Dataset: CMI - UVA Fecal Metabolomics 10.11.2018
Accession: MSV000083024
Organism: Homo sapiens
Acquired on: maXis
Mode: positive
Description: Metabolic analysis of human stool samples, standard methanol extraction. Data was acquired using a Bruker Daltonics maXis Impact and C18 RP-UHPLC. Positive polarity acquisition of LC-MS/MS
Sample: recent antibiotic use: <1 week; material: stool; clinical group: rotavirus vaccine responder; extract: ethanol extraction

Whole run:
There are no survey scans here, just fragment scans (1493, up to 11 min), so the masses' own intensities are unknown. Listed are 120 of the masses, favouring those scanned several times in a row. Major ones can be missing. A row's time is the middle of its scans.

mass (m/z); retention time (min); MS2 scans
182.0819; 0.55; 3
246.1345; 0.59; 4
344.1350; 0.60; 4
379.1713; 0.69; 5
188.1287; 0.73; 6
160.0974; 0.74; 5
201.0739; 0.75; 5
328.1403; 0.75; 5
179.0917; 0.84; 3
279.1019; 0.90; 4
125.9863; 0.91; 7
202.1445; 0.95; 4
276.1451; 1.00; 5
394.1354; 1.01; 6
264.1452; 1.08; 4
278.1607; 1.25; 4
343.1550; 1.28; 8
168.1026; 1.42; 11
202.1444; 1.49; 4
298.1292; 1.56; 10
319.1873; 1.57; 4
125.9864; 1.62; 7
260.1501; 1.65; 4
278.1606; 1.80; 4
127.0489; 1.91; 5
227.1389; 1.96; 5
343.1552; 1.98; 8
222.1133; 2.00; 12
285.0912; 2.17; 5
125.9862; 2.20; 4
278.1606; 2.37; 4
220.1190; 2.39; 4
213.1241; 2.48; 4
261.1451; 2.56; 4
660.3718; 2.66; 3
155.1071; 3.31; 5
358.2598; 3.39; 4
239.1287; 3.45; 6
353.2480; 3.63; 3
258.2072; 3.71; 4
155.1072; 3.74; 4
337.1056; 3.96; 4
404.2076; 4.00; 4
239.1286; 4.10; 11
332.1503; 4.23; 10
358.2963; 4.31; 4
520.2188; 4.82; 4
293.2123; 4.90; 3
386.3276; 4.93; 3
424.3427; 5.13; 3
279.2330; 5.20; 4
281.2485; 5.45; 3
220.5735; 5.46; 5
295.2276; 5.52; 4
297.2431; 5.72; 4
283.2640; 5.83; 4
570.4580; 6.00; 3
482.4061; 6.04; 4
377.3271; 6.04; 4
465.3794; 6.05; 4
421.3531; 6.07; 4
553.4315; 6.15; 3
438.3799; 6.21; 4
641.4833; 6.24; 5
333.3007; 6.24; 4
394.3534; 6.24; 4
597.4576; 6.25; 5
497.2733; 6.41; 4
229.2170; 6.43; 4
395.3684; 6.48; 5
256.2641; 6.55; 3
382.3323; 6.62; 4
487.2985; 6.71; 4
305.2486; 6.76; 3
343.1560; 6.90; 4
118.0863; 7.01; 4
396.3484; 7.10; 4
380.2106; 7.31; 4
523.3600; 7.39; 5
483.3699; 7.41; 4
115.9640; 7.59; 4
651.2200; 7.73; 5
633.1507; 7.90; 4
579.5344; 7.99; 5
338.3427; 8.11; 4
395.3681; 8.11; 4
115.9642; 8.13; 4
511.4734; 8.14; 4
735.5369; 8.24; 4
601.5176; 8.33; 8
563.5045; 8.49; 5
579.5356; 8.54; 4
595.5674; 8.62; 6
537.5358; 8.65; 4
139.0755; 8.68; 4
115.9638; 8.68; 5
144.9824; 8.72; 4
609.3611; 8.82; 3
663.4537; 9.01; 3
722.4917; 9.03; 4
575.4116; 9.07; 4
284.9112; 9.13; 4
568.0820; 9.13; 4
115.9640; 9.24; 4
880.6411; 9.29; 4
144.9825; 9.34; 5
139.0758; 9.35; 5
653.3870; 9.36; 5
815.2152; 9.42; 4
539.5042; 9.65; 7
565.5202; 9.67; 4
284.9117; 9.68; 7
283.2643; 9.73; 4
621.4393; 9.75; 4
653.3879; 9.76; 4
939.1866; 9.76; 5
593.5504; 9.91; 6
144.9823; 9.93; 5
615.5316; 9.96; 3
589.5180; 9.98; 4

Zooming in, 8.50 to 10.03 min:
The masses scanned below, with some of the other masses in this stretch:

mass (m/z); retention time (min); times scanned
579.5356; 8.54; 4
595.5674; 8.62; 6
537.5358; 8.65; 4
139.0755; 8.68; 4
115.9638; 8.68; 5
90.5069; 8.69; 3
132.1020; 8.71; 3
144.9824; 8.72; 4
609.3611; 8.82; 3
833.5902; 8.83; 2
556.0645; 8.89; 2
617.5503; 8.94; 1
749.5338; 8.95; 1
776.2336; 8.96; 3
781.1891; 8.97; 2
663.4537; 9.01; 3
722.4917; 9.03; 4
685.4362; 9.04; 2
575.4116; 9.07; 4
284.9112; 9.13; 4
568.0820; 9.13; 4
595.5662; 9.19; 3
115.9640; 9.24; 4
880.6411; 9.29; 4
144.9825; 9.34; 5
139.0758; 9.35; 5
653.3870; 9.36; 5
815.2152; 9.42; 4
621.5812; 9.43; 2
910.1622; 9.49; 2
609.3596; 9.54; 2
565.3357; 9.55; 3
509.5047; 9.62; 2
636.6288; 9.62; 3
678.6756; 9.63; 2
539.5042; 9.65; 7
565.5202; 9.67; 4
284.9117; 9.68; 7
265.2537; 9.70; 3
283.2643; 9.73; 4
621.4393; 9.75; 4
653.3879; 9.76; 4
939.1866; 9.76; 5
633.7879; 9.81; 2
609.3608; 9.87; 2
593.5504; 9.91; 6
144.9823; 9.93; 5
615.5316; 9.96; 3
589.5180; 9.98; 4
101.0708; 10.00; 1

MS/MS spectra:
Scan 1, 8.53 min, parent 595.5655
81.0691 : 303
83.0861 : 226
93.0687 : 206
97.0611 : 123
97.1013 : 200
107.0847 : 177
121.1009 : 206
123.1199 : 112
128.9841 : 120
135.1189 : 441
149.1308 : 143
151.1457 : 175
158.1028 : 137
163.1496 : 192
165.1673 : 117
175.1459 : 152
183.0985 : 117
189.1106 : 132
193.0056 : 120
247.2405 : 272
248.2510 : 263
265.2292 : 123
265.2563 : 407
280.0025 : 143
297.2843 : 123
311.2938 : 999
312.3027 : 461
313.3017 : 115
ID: Ion formula probably C38H75O4+.

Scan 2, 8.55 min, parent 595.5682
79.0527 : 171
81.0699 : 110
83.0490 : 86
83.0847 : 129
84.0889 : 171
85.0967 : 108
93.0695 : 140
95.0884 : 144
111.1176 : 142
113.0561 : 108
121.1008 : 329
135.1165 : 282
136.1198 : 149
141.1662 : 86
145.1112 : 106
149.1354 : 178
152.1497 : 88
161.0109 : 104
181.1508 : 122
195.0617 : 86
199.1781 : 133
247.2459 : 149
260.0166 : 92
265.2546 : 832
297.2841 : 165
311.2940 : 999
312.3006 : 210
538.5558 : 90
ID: The ion is C38H75O4+.

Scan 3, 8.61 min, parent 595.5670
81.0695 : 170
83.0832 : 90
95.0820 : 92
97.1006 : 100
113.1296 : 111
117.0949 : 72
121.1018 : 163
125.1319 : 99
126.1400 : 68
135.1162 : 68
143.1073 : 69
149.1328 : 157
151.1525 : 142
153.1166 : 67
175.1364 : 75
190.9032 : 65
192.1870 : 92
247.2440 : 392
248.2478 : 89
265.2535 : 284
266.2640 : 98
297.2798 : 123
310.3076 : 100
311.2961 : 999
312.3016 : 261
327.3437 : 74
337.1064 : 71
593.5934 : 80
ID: The ion is C38H75O4+.

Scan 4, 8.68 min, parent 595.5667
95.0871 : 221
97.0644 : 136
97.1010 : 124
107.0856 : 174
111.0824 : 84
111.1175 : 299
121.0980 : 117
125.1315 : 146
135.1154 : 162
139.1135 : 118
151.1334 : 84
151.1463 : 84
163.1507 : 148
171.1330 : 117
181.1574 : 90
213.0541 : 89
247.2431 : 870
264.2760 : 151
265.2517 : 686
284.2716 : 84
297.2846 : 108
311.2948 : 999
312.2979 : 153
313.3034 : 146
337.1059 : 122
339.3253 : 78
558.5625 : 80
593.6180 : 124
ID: The ion is C38H75O4+.

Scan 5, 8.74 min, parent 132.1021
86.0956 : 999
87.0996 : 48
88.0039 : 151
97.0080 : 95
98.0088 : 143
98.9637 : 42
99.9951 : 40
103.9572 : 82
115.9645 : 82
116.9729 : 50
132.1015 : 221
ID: Ion C6H14NO2+, likely [M+H]+ of C6H13NO2; structure open. Class: Carboxylic acids and derivatives.
Chance of each structure for C6H13NO2 [M+H]+:
Leucine, CC(C)CC(N)C(=O)O, p=0.13
Isoleucine, CCC(C)C(N)C(=O)O, p=0.06
Norleucine, CCCCC(N)C(=O)O, p=0.04
something else, p=0.77

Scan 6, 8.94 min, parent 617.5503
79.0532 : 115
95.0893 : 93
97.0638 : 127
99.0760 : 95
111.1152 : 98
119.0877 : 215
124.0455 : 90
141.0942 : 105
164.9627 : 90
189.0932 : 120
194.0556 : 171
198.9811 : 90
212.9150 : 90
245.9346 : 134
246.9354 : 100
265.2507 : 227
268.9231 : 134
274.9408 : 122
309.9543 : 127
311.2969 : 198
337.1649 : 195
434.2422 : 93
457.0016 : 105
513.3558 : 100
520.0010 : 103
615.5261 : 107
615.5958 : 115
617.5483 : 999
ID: Ion formula probably C40H73O4+.

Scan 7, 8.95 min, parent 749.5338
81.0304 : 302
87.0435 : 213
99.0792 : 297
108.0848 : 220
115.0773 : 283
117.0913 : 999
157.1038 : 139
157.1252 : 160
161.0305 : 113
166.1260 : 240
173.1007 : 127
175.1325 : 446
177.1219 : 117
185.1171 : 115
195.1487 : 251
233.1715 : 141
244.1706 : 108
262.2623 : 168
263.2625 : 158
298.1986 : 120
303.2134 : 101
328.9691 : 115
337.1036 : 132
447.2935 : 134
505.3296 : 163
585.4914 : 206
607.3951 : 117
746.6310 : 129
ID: By mass alone: 87.0435 C4H7O2+. No confident formula. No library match.

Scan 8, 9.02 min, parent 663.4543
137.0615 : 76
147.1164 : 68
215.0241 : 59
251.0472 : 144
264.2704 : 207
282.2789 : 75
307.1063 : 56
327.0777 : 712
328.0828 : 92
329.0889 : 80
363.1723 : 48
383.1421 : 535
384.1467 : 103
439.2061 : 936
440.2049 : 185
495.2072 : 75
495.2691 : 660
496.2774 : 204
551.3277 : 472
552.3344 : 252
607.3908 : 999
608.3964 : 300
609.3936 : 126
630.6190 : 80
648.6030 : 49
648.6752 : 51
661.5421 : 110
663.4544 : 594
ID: Level 3: C42H63O4P | [M+H]+ | Tris(2,4-di-tert-butylphenyl)phosphate or isomer | CC(C)(C)c1ccc(OP(=O)(Oc2ccc(C(C)(C)C)cc2C(C)(C)C)Oc2ccc(C(C)(C)C)cc2C(C)(C)C)c(C(C)(C)C)c1. Belongs to Organic phosphoric acids and derivatives.

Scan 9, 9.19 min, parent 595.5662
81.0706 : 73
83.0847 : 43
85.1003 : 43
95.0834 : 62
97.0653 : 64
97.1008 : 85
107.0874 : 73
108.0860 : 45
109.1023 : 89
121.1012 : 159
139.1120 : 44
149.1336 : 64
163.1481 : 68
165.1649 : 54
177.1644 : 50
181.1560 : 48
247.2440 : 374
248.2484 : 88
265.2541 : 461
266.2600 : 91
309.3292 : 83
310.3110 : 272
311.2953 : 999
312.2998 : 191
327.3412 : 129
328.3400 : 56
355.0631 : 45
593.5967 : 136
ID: Ion formula probably C38H75O4+.

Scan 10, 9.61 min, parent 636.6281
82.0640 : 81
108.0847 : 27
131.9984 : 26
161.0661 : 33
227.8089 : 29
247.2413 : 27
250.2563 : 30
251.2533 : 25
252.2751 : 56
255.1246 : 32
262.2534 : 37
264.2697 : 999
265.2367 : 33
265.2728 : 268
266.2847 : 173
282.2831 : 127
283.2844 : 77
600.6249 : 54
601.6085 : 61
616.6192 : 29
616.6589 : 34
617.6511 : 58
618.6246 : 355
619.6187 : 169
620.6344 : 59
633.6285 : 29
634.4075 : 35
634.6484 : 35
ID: Ion C41H82NO3+, likely [M+H]+ of C41H81NO3; structure open. Class: Sphingolipids.

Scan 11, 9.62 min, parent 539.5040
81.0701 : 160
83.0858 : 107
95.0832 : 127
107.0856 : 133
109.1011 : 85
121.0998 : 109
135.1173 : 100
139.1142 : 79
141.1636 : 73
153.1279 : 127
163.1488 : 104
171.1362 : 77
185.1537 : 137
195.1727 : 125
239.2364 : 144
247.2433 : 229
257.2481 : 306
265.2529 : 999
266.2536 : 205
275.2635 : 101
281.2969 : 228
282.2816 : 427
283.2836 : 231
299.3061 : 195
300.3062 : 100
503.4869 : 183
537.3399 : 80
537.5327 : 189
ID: The ion is C34H67O4+. Class: Fatty Acyls.

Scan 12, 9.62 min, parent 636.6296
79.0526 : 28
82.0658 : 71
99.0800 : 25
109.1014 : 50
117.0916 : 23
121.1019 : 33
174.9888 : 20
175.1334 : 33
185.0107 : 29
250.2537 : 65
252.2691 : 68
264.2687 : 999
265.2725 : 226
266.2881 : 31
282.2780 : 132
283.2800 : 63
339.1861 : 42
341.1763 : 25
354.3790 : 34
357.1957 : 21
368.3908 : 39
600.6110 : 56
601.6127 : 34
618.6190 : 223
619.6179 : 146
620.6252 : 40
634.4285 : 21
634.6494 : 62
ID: Cer 18:1;O2/23:0, C41H81NO3, [M+H]+; ceramide by its class-specific fragments. Double-bond positions are not determined.

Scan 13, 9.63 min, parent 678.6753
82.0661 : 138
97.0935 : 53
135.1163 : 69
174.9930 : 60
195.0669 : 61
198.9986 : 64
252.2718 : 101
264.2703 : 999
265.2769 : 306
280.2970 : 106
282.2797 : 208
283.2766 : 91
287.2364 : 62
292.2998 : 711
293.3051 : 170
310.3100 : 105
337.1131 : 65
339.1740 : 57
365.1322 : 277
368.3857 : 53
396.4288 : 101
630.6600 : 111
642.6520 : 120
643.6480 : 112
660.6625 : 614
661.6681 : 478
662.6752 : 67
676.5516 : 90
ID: Lipid: Cer 44:1;O2 (C44H87NO3, [M+H]+).

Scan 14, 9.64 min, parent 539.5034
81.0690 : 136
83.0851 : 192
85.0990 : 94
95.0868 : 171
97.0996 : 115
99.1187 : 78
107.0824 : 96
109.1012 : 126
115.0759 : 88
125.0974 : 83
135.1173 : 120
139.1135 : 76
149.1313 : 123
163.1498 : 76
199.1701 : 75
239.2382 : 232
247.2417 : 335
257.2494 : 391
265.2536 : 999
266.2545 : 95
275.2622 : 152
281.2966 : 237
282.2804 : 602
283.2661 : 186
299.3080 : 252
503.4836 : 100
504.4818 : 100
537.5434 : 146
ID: The ion is C34H67O4+. Class: Fatty Acyls.

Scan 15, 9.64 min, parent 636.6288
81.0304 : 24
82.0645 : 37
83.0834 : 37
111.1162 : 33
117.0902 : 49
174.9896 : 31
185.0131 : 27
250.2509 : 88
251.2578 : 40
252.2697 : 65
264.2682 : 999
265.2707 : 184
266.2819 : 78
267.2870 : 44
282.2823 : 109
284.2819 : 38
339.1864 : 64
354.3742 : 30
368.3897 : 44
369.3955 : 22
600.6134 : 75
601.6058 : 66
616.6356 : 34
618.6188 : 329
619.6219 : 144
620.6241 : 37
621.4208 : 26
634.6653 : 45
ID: ceramide; Cer 18:1;O2/23:0; C41H81NO3; [M+H]+.

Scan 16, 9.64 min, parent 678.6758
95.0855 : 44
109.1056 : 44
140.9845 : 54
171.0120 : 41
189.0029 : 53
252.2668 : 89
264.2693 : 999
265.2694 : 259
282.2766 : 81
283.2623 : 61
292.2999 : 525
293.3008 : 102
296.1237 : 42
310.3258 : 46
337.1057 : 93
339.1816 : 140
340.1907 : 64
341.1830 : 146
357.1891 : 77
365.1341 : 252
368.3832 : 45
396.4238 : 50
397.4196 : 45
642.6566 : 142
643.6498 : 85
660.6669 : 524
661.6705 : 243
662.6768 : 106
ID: Cer 44:1;O2, C44H87NO3, [M+H]+; ceramide by its class-specific fragments.

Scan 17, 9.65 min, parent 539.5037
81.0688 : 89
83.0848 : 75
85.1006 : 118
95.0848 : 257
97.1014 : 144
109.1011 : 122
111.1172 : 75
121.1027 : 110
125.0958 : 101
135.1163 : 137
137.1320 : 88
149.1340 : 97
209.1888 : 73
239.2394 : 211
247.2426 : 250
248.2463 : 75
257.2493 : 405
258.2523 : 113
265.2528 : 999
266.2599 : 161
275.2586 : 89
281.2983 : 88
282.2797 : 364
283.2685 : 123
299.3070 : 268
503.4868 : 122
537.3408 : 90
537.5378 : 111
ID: The ion is C34H67O4+. Class: Fatty Acyls.

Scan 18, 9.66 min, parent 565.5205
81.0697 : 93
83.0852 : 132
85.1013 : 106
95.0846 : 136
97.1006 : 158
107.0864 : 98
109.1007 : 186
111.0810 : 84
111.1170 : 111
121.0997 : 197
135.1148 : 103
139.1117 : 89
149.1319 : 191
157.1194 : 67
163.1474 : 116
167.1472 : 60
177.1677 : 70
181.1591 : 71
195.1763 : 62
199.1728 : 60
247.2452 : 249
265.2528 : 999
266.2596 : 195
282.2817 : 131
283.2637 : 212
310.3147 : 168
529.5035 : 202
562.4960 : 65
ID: The ion is C36H69O4+. Class: Fatty Acyls.

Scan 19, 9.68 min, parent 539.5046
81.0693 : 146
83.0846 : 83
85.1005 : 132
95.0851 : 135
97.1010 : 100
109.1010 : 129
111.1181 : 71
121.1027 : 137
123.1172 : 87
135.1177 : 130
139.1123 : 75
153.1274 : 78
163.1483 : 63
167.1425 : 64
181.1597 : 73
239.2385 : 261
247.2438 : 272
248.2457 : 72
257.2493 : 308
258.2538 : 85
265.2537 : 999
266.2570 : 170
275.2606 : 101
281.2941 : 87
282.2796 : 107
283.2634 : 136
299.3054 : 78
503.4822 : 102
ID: The ion is C34H67O4+. Class: Fatty Acyls.

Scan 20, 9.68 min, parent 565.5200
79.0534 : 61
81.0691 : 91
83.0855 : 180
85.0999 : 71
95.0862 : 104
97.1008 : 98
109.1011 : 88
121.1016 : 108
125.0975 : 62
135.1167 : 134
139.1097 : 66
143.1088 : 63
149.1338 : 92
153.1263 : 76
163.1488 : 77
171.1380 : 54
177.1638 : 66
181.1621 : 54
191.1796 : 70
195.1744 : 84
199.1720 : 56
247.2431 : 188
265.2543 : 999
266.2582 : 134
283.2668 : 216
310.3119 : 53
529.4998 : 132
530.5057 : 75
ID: The ion is C36H69O4+. Class: Fatty Acyls.

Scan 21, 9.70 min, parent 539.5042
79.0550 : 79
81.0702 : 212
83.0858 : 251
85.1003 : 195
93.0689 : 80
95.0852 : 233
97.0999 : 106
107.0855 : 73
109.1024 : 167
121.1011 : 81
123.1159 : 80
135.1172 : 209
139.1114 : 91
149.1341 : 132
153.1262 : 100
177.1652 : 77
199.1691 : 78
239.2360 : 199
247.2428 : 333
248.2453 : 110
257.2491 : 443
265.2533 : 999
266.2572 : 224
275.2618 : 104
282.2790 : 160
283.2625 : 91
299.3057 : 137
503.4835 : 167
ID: The ion is C34H67O4+. Class: Fatty Acyls.

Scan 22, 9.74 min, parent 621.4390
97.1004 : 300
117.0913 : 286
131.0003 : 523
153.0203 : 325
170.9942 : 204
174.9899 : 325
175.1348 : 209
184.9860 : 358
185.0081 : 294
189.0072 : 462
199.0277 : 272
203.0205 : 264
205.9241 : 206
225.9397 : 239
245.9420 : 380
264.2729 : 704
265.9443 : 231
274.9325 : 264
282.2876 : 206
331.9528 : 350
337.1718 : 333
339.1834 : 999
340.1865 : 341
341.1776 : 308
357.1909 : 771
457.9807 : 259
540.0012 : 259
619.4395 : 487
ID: By mass alone: 97.1004 C7H13+. No confident formula. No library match.

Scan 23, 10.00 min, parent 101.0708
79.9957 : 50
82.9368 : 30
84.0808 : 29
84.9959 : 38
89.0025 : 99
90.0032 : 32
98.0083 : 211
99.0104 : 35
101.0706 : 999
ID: Ion formula probably C4H9N2O+. This spectrum alone may not be enough to confirm it.

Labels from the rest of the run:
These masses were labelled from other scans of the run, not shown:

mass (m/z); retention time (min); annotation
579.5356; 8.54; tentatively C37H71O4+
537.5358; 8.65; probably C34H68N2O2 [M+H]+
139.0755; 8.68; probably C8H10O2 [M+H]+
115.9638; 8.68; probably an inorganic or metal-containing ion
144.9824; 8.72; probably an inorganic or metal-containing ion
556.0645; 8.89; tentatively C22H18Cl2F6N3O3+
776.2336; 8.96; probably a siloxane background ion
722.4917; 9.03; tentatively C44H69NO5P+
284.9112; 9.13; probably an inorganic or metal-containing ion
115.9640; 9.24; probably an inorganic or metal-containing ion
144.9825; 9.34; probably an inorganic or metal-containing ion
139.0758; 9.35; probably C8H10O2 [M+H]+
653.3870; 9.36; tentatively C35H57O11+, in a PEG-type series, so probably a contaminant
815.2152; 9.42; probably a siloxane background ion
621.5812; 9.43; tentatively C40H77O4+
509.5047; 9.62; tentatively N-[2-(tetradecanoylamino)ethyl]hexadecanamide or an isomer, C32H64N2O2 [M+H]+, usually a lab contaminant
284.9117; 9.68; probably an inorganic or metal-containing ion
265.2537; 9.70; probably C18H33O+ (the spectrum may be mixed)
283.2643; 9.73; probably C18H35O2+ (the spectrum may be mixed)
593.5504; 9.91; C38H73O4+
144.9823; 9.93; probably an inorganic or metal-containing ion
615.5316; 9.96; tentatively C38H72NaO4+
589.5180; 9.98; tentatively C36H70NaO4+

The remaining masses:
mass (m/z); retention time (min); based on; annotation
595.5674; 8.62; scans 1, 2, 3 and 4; tentatively C38H75O4+
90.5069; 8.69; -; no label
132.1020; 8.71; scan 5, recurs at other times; probably C6H13NO2 [M+H]+ (perhaps background, or a peak's tail)
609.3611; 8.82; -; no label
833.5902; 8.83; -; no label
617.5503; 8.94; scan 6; tentatively C40H73O4+
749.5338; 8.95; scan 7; no label
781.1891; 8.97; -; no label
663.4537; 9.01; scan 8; tentatively Tris(2,4-di-tert-butylphenyl)phosphate or an isomer, C42H63O4P [M+H]+, usually a lab contaminant
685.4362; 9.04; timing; probably [M+Na]+ of the molecule that gives 663.4537 (tentatively Tris(2,4-di-tert-butylphenyl)phosphate or an isomer), usually a lab contaminant
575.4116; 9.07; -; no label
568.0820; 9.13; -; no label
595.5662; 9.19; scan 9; tentatively C38H75O4+
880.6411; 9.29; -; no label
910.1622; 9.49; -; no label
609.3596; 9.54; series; likely a PEG-type polymer or detergent, one of a series 44.026 Da apart in neutral mass
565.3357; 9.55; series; likely a PEG-type polymer or detergent, one of a series 44.026 Da apart in neutral mass
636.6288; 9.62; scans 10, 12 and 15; Cer 18:1;O2/23:0, C41H81NO3 [M+H]+
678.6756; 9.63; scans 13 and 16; Cer 44:1;O2, C44H87NO3 [M+H]+
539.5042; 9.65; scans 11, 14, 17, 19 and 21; C34H67O4+
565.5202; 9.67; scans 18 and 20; C36H69O4+
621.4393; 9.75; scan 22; no label
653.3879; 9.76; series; likely a PEG-type polymer or detergent, one of a series 44.026 Da apart in neutral mass
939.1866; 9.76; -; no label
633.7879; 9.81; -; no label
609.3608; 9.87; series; likely a PEG-type polymer or detergent, one of a series 44.026 Da apart in neutral mass
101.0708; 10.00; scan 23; tentatively C4H9N2O+

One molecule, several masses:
- At 9.01 min, 2 masses probably come from one molecule, tentatively Tris(2,4-di-tert-butylphenyl)phosphate or an isomer (C42H63O4P), usually a lab contaminant: 663.4537 [M+H]+ and 685.4362 [M+Na]+.